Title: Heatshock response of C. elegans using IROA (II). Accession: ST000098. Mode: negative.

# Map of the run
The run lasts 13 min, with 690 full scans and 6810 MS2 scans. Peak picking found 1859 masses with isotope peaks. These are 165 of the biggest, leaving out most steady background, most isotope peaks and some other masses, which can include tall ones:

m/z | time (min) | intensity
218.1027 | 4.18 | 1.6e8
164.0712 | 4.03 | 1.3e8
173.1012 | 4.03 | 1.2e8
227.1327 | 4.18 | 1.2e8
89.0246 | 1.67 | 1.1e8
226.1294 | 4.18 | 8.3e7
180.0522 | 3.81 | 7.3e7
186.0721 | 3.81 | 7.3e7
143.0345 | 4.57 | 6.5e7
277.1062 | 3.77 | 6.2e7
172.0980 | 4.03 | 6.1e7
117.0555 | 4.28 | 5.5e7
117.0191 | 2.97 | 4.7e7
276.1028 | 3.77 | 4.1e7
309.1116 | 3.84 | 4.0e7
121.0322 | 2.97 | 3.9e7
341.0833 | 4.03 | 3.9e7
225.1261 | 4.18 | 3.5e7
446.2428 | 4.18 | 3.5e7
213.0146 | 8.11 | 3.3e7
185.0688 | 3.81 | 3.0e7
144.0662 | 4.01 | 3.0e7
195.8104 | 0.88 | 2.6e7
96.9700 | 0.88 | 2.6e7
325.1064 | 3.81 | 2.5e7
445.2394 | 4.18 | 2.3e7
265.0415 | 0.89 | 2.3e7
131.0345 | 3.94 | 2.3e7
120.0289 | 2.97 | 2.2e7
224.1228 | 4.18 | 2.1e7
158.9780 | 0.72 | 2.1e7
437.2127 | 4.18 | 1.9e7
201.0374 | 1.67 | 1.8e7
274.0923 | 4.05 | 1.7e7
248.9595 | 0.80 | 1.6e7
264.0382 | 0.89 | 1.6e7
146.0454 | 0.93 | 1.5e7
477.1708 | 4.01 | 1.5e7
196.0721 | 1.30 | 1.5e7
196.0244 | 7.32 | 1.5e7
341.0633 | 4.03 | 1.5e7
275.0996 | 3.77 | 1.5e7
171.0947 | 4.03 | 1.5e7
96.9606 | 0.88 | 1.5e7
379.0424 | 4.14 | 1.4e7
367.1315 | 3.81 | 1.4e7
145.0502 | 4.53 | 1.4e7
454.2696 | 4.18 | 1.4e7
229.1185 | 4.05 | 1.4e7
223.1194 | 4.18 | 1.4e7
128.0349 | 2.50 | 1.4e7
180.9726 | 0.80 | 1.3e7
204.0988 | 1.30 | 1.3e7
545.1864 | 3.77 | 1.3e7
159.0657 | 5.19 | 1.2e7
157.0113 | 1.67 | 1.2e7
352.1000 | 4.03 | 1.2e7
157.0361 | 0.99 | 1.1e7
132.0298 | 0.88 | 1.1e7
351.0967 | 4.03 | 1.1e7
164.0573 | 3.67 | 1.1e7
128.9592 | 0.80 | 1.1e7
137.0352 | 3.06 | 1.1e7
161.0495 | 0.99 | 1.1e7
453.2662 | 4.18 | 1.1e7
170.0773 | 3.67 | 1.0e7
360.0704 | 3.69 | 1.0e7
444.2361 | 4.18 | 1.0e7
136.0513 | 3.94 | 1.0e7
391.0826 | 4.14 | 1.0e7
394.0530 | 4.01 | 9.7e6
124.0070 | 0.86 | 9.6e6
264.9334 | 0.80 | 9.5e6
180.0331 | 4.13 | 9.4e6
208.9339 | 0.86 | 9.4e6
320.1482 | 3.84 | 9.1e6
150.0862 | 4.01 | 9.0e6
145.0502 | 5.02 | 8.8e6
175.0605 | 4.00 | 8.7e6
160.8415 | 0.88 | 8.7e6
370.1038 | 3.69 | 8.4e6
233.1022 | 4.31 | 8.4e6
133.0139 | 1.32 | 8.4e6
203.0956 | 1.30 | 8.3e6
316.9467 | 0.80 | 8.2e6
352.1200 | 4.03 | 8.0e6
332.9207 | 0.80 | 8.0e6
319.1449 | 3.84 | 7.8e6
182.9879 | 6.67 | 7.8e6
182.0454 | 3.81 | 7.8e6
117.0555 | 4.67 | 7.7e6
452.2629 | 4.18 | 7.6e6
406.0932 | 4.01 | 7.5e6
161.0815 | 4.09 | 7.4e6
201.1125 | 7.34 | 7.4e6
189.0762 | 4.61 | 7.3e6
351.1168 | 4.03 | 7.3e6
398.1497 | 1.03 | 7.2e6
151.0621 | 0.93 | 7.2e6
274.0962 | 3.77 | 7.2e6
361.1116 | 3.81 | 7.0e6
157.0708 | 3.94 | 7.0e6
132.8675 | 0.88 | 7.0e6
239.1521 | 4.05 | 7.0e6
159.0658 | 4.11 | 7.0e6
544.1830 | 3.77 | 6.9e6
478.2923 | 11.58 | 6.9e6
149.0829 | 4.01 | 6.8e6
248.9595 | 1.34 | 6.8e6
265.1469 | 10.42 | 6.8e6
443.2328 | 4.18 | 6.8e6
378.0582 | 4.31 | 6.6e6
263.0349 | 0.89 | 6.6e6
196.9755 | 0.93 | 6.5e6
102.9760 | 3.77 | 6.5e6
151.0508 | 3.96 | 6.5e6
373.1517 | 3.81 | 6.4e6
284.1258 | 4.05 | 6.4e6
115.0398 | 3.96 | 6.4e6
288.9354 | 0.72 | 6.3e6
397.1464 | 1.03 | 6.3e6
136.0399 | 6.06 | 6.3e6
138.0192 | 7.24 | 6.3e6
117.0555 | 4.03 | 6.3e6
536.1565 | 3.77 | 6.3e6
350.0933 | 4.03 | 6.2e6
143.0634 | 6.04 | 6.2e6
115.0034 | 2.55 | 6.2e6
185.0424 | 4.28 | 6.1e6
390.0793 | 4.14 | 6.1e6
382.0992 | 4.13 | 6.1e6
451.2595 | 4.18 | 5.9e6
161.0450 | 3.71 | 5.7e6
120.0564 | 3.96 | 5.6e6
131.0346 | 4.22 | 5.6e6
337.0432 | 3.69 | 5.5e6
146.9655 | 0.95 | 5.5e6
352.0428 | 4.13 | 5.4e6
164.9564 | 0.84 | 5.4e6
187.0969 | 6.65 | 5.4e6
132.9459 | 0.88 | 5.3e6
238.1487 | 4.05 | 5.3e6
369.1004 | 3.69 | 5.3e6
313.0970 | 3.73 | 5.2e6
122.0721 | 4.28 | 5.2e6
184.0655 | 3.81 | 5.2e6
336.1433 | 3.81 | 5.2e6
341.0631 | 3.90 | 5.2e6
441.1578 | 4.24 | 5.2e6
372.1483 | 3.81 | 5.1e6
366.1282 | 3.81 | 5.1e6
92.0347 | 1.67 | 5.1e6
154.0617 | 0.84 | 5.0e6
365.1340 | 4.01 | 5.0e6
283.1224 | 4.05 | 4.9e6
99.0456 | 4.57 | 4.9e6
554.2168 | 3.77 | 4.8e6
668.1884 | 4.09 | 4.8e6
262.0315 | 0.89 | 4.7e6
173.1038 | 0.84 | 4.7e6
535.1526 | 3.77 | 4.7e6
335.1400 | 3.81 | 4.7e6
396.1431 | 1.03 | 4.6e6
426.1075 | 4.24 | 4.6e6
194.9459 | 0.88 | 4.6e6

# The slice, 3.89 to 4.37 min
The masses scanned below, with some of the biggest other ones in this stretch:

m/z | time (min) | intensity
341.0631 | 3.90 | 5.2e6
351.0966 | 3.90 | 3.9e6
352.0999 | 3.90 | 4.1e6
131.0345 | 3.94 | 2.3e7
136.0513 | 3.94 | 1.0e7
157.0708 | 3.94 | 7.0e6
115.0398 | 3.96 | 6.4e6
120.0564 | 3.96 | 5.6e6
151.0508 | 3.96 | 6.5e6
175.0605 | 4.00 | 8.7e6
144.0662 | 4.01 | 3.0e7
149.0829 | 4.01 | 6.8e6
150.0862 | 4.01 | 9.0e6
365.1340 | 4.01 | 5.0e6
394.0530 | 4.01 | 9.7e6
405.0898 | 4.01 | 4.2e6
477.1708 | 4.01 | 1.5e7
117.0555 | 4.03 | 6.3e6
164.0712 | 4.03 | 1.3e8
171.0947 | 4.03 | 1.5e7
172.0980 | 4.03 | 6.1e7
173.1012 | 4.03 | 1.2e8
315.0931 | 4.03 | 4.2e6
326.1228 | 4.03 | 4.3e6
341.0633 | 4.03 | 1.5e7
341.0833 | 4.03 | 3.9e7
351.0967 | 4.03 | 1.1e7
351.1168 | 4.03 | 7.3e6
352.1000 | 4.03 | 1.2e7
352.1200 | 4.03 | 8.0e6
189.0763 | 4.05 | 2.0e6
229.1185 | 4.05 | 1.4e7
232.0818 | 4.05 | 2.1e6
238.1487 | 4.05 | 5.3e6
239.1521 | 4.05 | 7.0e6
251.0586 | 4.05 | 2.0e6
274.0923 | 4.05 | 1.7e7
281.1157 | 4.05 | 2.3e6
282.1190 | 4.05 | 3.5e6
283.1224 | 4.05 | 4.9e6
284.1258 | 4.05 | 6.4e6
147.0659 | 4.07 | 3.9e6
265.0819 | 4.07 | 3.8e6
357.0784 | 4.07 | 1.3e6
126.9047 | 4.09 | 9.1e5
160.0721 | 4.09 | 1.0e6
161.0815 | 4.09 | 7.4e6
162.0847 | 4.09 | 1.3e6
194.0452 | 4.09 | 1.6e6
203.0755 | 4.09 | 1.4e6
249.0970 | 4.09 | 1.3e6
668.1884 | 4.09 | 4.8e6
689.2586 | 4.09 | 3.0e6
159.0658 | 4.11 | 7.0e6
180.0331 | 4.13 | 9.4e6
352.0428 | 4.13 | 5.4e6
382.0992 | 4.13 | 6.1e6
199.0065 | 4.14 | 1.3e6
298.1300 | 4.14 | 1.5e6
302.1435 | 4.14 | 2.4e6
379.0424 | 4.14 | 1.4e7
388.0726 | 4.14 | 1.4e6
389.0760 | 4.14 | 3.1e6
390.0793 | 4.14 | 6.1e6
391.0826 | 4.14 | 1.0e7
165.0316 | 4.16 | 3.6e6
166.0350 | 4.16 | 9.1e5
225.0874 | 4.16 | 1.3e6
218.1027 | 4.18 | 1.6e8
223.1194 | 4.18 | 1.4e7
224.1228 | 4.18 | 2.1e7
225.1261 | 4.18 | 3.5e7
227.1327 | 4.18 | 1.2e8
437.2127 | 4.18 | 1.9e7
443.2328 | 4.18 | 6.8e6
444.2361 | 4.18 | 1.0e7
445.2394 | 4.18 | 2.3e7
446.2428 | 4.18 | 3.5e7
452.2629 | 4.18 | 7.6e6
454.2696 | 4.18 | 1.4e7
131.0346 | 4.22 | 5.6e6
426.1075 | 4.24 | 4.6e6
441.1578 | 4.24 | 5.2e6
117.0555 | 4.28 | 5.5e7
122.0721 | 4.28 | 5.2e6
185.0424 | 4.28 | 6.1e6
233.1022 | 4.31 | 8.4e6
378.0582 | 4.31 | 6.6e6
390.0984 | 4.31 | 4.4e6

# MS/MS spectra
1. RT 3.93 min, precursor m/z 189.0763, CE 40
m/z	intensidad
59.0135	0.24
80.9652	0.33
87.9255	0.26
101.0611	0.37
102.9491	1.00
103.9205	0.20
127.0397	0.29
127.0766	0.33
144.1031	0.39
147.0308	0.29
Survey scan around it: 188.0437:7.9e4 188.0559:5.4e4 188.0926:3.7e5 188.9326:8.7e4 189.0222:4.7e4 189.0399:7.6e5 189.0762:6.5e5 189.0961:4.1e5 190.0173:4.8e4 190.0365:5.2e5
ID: Ion formula C8H13O5-; adduct and structure open. Much of the strong signal is not assigned to this ion. The spectrum may be mixed.

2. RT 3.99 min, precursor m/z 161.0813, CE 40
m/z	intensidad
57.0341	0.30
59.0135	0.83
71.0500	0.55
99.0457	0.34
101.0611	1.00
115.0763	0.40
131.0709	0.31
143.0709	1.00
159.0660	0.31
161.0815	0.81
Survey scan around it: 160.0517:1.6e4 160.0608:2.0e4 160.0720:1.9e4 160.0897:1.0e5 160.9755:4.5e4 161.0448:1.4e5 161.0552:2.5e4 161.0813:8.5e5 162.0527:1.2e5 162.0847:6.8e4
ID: Ion formula C7H13O4-; adduct and structure open.
Annotated peaks:
57.0341 C3H5O- (C4H8O3 lost)
59.0135 C2H3O2- (C5H10O2 lost)
71.0500 C4H7O- (C3H6O3 lost)
99.0457 C5H7O2- (C2H6O2 lost)
101.0611 C5H9O2- (C2H4O2 lost)
115.0763 C6H11O2- (CH2O2 lost)
131.0709 C6H11O3- (CH2O lost)
143.0709 C7H11O3- (H2O lost)
161.0815 C7H13O4- precursor

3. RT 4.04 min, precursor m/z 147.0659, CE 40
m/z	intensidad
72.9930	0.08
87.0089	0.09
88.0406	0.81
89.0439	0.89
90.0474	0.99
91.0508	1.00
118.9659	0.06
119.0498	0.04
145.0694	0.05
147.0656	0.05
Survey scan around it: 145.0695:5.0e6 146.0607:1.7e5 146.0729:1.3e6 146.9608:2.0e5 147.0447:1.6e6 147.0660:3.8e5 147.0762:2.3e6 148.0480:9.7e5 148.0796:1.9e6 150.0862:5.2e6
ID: Ion formula C6H11O4-; adduct and structure open. Much of the strong signal is not assigned to this ion. The spectrum may be mixed.

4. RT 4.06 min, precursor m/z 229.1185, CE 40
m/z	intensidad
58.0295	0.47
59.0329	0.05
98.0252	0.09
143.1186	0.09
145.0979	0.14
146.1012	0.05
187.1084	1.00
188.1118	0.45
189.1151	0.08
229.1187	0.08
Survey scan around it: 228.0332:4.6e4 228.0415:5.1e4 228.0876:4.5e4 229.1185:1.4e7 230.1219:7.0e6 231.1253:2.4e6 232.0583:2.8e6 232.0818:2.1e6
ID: Mass differences fit C2H2O to 187.1084. No formula scored well. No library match.

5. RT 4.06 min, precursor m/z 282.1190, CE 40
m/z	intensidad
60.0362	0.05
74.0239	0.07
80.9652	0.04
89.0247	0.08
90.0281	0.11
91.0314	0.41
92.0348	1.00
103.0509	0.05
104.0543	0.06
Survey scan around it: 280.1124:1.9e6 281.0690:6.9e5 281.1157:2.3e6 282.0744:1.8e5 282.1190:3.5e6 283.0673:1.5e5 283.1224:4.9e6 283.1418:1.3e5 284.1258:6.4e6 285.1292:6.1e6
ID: No formula scored well. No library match.

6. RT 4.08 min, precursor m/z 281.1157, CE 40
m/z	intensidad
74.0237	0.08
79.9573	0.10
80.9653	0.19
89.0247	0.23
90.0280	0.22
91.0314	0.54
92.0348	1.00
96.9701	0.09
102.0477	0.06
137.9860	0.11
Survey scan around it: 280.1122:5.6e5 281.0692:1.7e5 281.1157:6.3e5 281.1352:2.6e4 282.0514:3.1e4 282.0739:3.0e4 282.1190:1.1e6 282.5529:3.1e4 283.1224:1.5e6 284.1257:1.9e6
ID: No formula scored well. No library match.

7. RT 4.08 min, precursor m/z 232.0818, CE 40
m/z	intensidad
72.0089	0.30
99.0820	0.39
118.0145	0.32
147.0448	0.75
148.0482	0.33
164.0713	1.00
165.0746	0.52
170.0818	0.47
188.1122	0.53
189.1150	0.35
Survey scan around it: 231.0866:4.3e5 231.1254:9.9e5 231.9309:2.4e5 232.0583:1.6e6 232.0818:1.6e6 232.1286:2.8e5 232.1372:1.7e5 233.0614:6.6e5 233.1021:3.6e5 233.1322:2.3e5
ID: Best ion formula, uncertain: C9H14NO6-. The spectrum may be mixed.

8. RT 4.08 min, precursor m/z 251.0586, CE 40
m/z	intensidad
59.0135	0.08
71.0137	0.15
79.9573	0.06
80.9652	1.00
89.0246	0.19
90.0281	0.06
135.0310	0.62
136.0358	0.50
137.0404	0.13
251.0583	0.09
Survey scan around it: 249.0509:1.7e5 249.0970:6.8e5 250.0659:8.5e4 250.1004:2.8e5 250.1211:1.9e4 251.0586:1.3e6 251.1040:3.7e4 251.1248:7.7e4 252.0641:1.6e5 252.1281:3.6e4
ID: Best ion formula, uncertain: C10H9N4O4-. What was isolated is the M+2 isotope of that ion.

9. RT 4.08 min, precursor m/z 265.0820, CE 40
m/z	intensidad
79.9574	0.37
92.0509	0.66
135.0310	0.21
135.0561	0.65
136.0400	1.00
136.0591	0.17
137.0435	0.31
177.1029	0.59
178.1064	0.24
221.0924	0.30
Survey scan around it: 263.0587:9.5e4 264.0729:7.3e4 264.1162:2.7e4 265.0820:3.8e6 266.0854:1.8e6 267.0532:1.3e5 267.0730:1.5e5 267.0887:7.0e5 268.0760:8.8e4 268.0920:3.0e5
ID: Mass differences fit CO2 to 221.0924, C5H7NO3 to 136.0400. No formula scored well. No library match.

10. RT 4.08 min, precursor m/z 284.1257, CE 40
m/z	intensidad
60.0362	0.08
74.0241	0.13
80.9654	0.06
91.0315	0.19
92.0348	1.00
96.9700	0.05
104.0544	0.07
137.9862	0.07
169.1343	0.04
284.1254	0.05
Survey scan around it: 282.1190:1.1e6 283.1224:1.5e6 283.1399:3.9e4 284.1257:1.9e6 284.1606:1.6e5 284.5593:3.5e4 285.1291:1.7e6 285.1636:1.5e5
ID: No formula scored well. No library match.

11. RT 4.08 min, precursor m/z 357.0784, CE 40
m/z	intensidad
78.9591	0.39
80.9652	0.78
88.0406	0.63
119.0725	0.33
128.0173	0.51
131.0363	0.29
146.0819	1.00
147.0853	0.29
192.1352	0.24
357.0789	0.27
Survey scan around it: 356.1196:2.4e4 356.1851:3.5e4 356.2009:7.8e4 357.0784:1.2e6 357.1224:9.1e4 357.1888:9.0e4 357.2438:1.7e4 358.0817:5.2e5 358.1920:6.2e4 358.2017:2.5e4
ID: No formula scored well. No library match.

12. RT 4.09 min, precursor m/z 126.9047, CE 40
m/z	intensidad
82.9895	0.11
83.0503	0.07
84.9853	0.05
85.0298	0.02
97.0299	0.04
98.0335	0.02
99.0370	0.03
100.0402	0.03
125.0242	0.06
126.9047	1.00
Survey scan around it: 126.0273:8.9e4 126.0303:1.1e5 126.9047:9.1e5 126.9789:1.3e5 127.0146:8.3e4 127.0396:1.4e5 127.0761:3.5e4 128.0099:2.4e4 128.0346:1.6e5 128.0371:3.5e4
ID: No formula scored well. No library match.

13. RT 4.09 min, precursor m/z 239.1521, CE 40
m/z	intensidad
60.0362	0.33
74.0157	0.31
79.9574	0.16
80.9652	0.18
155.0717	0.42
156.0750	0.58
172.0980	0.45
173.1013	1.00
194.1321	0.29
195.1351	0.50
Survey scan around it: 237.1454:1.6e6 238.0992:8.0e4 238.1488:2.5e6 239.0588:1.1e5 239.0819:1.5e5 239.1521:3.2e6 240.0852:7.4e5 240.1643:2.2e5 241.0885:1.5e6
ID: Mass differences fit CH3NO to 194.1321. No formula scored well. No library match.

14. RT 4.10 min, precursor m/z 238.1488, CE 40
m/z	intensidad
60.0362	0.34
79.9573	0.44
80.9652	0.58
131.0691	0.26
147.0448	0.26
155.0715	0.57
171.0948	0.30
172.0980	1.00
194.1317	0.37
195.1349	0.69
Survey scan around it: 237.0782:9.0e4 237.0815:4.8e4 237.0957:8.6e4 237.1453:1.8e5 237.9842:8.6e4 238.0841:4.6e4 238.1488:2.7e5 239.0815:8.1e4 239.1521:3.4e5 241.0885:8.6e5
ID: No formula scored well. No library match.

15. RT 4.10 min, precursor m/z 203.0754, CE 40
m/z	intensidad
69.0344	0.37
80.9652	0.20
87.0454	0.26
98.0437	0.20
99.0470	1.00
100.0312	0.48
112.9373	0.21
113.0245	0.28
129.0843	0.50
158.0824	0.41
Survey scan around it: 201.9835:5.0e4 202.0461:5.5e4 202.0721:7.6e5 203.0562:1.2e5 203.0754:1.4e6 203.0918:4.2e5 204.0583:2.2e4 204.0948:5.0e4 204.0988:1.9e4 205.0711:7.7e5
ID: No formula scored well. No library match.

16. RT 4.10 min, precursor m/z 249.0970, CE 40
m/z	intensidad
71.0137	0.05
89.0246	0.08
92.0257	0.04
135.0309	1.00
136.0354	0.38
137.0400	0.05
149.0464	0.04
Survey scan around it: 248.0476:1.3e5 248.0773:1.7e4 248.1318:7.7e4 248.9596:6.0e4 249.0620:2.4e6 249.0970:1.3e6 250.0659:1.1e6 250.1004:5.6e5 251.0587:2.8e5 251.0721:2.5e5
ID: No formula scored well. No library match. The spectrum may be mixed.

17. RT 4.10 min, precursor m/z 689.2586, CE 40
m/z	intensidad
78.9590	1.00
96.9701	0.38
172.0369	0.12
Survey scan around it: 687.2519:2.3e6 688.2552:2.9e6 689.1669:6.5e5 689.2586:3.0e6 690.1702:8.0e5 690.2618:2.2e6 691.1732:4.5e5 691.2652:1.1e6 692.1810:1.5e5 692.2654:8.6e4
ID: The ion is best explained as C31H39ClFN8O7-.
Annotated peaks:
78.9590 CClO2-
96.9701 CH2ClO3-

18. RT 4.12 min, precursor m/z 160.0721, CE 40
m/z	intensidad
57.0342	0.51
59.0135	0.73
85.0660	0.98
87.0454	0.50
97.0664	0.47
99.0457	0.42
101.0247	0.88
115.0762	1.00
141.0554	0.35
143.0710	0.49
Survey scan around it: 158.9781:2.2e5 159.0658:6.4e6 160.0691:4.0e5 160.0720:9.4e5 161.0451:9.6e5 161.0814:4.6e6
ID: No formula scored well. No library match.

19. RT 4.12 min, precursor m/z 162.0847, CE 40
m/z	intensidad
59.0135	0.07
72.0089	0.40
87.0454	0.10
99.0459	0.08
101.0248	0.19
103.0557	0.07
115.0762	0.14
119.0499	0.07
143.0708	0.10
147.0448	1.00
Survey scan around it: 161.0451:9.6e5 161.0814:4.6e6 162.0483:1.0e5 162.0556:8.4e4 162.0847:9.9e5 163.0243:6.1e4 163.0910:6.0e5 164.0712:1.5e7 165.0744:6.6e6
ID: Ion formula C7H13O4-; adduct and structure open. What was isolated is the M+1 isotope of that ion.

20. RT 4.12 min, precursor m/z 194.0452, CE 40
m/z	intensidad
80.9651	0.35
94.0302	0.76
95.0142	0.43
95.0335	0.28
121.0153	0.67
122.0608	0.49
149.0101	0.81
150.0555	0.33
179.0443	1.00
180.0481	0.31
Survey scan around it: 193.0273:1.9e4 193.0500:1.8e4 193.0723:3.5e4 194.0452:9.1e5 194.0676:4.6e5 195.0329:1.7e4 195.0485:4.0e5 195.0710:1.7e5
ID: Mass differences fit CO2 to 150.0555. No formula scored well. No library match.

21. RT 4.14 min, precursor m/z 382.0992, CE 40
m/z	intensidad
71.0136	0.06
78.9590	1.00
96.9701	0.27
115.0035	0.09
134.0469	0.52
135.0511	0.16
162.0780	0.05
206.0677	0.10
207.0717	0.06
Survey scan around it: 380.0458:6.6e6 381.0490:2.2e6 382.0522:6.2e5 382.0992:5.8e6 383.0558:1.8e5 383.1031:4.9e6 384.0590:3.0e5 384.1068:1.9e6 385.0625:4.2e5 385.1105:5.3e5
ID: No formula scored well. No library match.

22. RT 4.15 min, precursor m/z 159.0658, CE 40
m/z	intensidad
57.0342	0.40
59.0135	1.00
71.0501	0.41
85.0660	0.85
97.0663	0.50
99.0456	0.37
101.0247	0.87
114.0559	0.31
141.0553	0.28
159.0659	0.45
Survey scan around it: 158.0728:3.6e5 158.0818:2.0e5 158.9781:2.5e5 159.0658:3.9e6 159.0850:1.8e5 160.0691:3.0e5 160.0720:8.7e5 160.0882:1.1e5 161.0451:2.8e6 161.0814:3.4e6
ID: Mass differences fit H2O to 141.0553, C2H4O2 to 99.0456, C2H2O3 to 85.0660. No formula scored well. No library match.

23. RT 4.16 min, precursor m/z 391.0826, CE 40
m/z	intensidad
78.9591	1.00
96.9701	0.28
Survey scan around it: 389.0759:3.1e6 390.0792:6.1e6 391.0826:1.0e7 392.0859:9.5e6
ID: Reads as inorganic or metal-containing ion.

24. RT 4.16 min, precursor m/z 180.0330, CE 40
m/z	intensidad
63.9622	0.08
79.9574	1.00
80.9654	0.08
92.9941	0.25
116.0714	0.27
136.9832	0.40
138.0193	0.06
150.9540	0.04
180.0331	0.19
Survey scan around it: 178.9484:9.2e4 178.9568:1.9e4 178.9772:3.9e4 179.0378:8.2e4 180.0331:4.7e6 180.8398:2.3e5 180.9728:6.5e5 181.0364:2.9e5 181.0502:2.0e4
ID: No formula scored well. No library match.

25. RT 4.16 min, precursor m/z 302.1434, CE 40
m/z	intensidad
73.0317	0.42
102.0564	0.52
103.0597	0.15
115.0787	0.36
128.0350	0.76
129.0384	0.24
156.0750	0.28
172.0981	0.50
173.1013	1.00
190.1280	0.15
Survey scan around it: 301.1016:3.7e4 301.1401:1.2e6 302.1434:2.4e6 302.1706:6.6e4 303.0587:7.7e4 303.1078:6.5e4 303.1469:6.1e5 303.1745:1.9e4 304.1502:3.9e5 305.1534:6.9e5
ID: Mass differences fit C5H7NO3 to 173.1013. No formula scored well. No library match.

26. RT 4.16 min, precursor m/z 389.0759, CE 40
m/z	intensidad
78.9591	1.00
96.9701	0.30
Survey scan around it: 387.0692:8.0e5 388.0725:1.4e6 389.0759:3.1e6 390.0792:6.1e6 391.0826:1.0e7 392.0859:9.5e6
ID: Reads as inorganic or metal-containing ion.

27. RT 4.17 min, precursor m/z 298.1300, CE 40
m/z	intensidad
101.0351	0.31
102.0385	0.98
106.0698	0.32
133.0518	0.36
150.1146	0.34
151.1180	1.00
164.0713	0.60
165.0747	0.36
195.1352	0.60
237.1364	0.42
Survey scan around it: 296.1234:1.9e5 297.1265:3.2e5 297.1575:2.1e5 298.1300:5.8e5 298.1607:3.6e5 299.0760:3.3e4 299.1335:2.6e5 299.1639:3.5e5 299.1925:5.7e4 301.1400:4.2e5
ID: No formula scored well. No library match.

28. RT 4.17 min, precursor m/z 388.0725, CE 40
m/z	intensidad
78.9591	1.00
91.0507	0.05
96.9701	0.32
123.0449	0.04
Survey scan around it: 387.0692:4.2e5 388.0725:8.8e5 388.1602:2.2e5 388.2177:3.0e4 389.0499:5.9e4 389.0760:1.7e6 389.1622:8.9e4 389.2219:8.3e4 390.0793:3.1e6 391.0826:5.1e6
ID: No formula scored well. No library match.

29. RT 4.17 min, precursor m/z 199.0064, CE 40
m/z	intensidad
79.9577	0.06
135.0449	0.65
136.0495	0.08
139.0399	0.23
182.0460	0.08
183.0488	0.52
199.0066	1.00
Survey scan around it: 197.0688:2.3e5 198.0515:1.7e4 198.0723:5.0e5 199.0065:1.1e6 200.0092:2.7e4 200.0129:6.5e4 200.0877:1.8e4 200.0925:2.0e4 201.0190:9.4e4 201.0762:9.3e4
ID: Ion C8H7O4S-, likely [M-H]- of C8H8O4S; structure open.
Chance of each structure for C8H8O4S [M-H]-:
4-acetylbenzenesulfonic acid, CC(=O)c1ccc(S(=O)(=O)O)cc1 0.36
not listed 0.64
Annotated peaks:
135.0449 C8H7O2- (O2S lost)
139.0399 C7H7O3- (COS lost)
199.0066 C8H7O4S- precursor

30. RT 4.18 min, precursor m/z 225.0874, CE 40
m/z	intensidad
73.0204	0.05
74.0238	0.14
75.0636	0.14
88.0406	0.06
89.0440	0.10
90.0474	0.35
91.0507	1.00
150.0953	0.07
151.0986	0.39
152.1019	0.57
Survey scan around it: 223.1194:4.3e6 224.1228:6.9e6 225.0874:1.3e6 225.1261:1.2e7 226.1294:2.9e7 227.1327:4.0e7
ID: No formula scored well. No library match. The spectrum may be mixed.

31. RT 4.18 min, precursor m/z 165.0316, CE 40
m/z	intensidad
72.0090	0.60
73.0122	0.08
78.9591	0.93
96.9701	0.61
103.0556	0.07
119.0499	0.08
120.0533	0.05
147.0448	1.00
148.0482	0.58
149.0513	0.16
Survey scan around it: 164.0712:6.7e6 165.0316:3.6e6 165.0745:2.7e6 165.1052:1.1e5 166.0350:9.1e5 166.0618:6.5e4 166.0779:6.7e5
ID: Mass differences fit C5H8 to 96.9701. No formula scored well. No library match.

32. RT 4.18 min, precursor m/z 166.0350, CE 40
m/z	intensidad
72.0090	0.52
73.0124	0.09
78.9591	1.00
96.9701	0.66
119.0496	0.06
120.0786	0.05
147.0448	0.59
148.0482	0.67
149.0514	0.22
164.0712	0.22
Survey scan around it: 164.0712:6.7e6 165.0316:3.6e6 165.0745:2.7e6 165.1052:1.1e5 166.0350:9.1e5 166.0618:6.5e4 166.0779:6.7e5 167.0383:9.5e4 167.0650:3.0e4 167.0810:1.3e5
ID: Ion formula C5H10O4P-; adduct and structure open. What was isolated is the M+1 isotope of that ion.

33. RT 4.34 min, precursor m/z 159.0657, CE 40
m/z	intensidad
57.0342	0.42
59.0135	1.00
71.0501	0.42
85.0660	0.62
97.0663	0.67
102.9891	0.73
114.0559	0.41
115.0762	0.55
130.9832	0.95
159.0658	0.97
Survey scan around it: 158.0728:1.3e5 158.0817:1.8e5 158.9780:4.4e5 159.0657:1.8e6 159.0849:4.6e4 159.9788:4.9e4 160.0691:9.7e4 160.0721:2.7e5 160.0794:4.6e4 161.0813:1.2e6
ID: Ion formula C7H11O4-; adduct and structure open.
Annotated peaks:
57.0342 C3H5O- (C4H6O3 lost)
59.0135 C2H3O2- (C5H8O2 lost)
71.0501 C4H7O- (C3H4O3 lost)
85.0660 C5H9O- (C2H2O3 lost)
97.0663 C6H9O- (CH2O3 lost)
115.0762 C6H11O2- (CO2 lost)
159.0658 C7H11O4- precursor

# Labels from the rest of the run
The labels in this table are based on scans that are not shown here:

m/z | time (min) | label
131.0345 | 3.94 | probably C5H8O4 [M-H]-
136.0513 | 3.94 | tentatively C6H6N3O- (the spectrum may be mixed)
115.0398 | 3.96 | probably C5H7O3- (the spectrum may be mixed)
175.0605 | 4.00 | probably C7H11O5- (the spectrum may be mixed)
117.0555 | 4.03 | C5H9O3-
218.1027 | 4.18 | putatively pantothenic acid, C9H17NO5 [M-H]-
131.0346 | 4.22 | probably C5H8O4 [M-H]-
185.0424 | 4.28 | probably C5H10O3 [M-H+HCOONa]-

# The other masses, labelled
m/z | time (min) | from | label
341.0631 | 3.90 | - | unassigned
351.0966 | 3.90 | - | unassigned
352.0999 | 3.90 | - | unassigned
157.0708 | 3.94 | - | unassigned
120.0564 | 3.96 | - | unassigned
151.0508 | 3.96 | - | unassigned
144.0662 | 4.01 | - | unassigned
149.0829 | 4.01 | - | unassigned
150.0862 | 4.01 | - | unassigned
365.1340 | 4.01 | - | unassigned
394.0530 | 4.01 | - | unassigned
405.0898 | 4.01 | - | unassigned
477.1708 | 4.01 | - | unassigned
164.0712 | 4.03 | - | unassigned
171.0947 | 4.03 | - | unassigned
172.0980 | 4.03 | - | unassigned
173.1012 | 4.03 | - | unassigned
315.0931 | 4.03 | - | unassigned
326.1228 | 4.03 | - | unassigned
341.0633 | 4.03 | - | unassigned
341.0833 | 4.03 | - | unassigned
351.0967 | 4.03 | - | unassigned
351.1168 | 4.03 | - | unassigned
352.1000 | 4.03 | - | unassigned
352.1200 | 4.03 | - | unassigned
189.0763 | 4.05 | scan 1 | probably C8H13O5- (the spectrum may be mixed)
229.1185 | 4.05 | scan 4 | unassigned
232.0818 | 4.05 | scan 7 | tentatively C9H14NO6- (the spectrum may be mixed)
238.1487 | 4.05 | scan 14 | unassigned
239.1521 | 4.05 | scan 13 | unassigned
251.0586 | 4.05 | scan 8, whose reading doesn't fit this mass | unassigned
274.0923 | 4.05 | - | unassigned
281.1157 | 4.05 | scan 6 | unassigned
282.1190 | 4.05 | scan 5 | unassigned
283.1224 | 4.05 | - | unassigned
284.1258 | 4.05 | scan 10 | unassigned
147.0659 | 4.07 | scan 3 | probably C6H11O4- (the spectrum may be mixed)
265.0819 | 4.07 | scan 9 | unassigned
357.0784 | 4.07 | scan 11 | unassigned
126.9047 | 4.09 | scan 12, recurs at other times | unassigned (perhaps background, or a peak's tail)
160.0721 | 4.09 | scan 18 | unassigned
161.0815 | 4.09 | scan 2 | C7H13O4-
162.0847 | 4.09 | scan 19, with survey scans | probably an isotope peak of 161.0815
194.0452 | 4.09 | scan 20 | unassigned
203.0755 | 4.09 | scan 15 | unassigned
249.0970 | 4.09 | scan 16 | unassigned
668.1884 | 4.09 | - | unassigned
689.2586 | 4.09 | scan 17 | C31H39ClFN8O7-
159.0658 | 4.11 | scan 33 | C7H11O4-
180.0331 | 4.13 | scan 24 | unassigned
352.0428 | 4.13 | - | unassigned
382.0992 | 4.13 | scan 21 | unassigned
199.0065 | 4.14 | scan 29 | probably C8H8O4S [M-H]-
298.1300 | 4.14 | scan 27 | unassigned
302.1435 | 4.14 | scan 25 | unassigned
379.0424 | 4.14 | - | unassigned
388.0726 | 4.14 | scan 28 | unassigned
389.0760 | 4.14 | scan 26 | probably an inorganic or metal-containing ion
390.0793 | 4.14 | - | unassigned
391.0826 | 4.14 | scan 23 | probably an inorganic or metal-containing ion
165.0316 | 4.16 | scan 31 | unassigned
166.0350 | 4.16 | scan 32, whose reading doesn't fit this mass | unassigned
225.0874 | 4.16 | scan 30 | unassigned
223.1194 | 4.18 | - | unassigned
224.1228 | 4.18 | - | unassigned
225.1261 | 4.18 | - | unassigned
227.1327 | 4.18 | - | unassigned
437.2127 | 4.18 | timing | probably [2M-H]- of the molecule that gives 218.1027 (putatively pantothenic acid)
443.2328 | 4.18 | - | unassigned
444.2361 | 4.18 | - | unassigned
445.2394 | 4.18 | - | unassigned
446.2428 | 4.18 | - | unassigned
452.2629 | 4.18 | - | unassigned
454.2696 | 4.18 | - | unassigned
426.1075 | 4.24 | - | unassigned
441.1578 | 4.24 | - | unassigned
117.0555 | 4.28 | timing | probably [M-H]- of the molecule that gives 185.0424 (C5H10O3)
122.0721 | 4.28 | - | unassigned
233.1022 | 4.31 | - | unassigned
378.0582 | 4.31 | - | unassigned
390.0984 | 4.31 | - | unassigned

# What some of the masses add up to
- At 4.18 min, 2 masses probably come from one molecule, putatively pantothenic acid (C9H17NO5): 218.1027 [M-H]- and 437.2127 [2M-H]-.
- At 4.28 min, 2 masses probably come from one molecule, C5H10O3: 185.0424 [M-H+HCOONa]- and 117.0555 [M-H]-.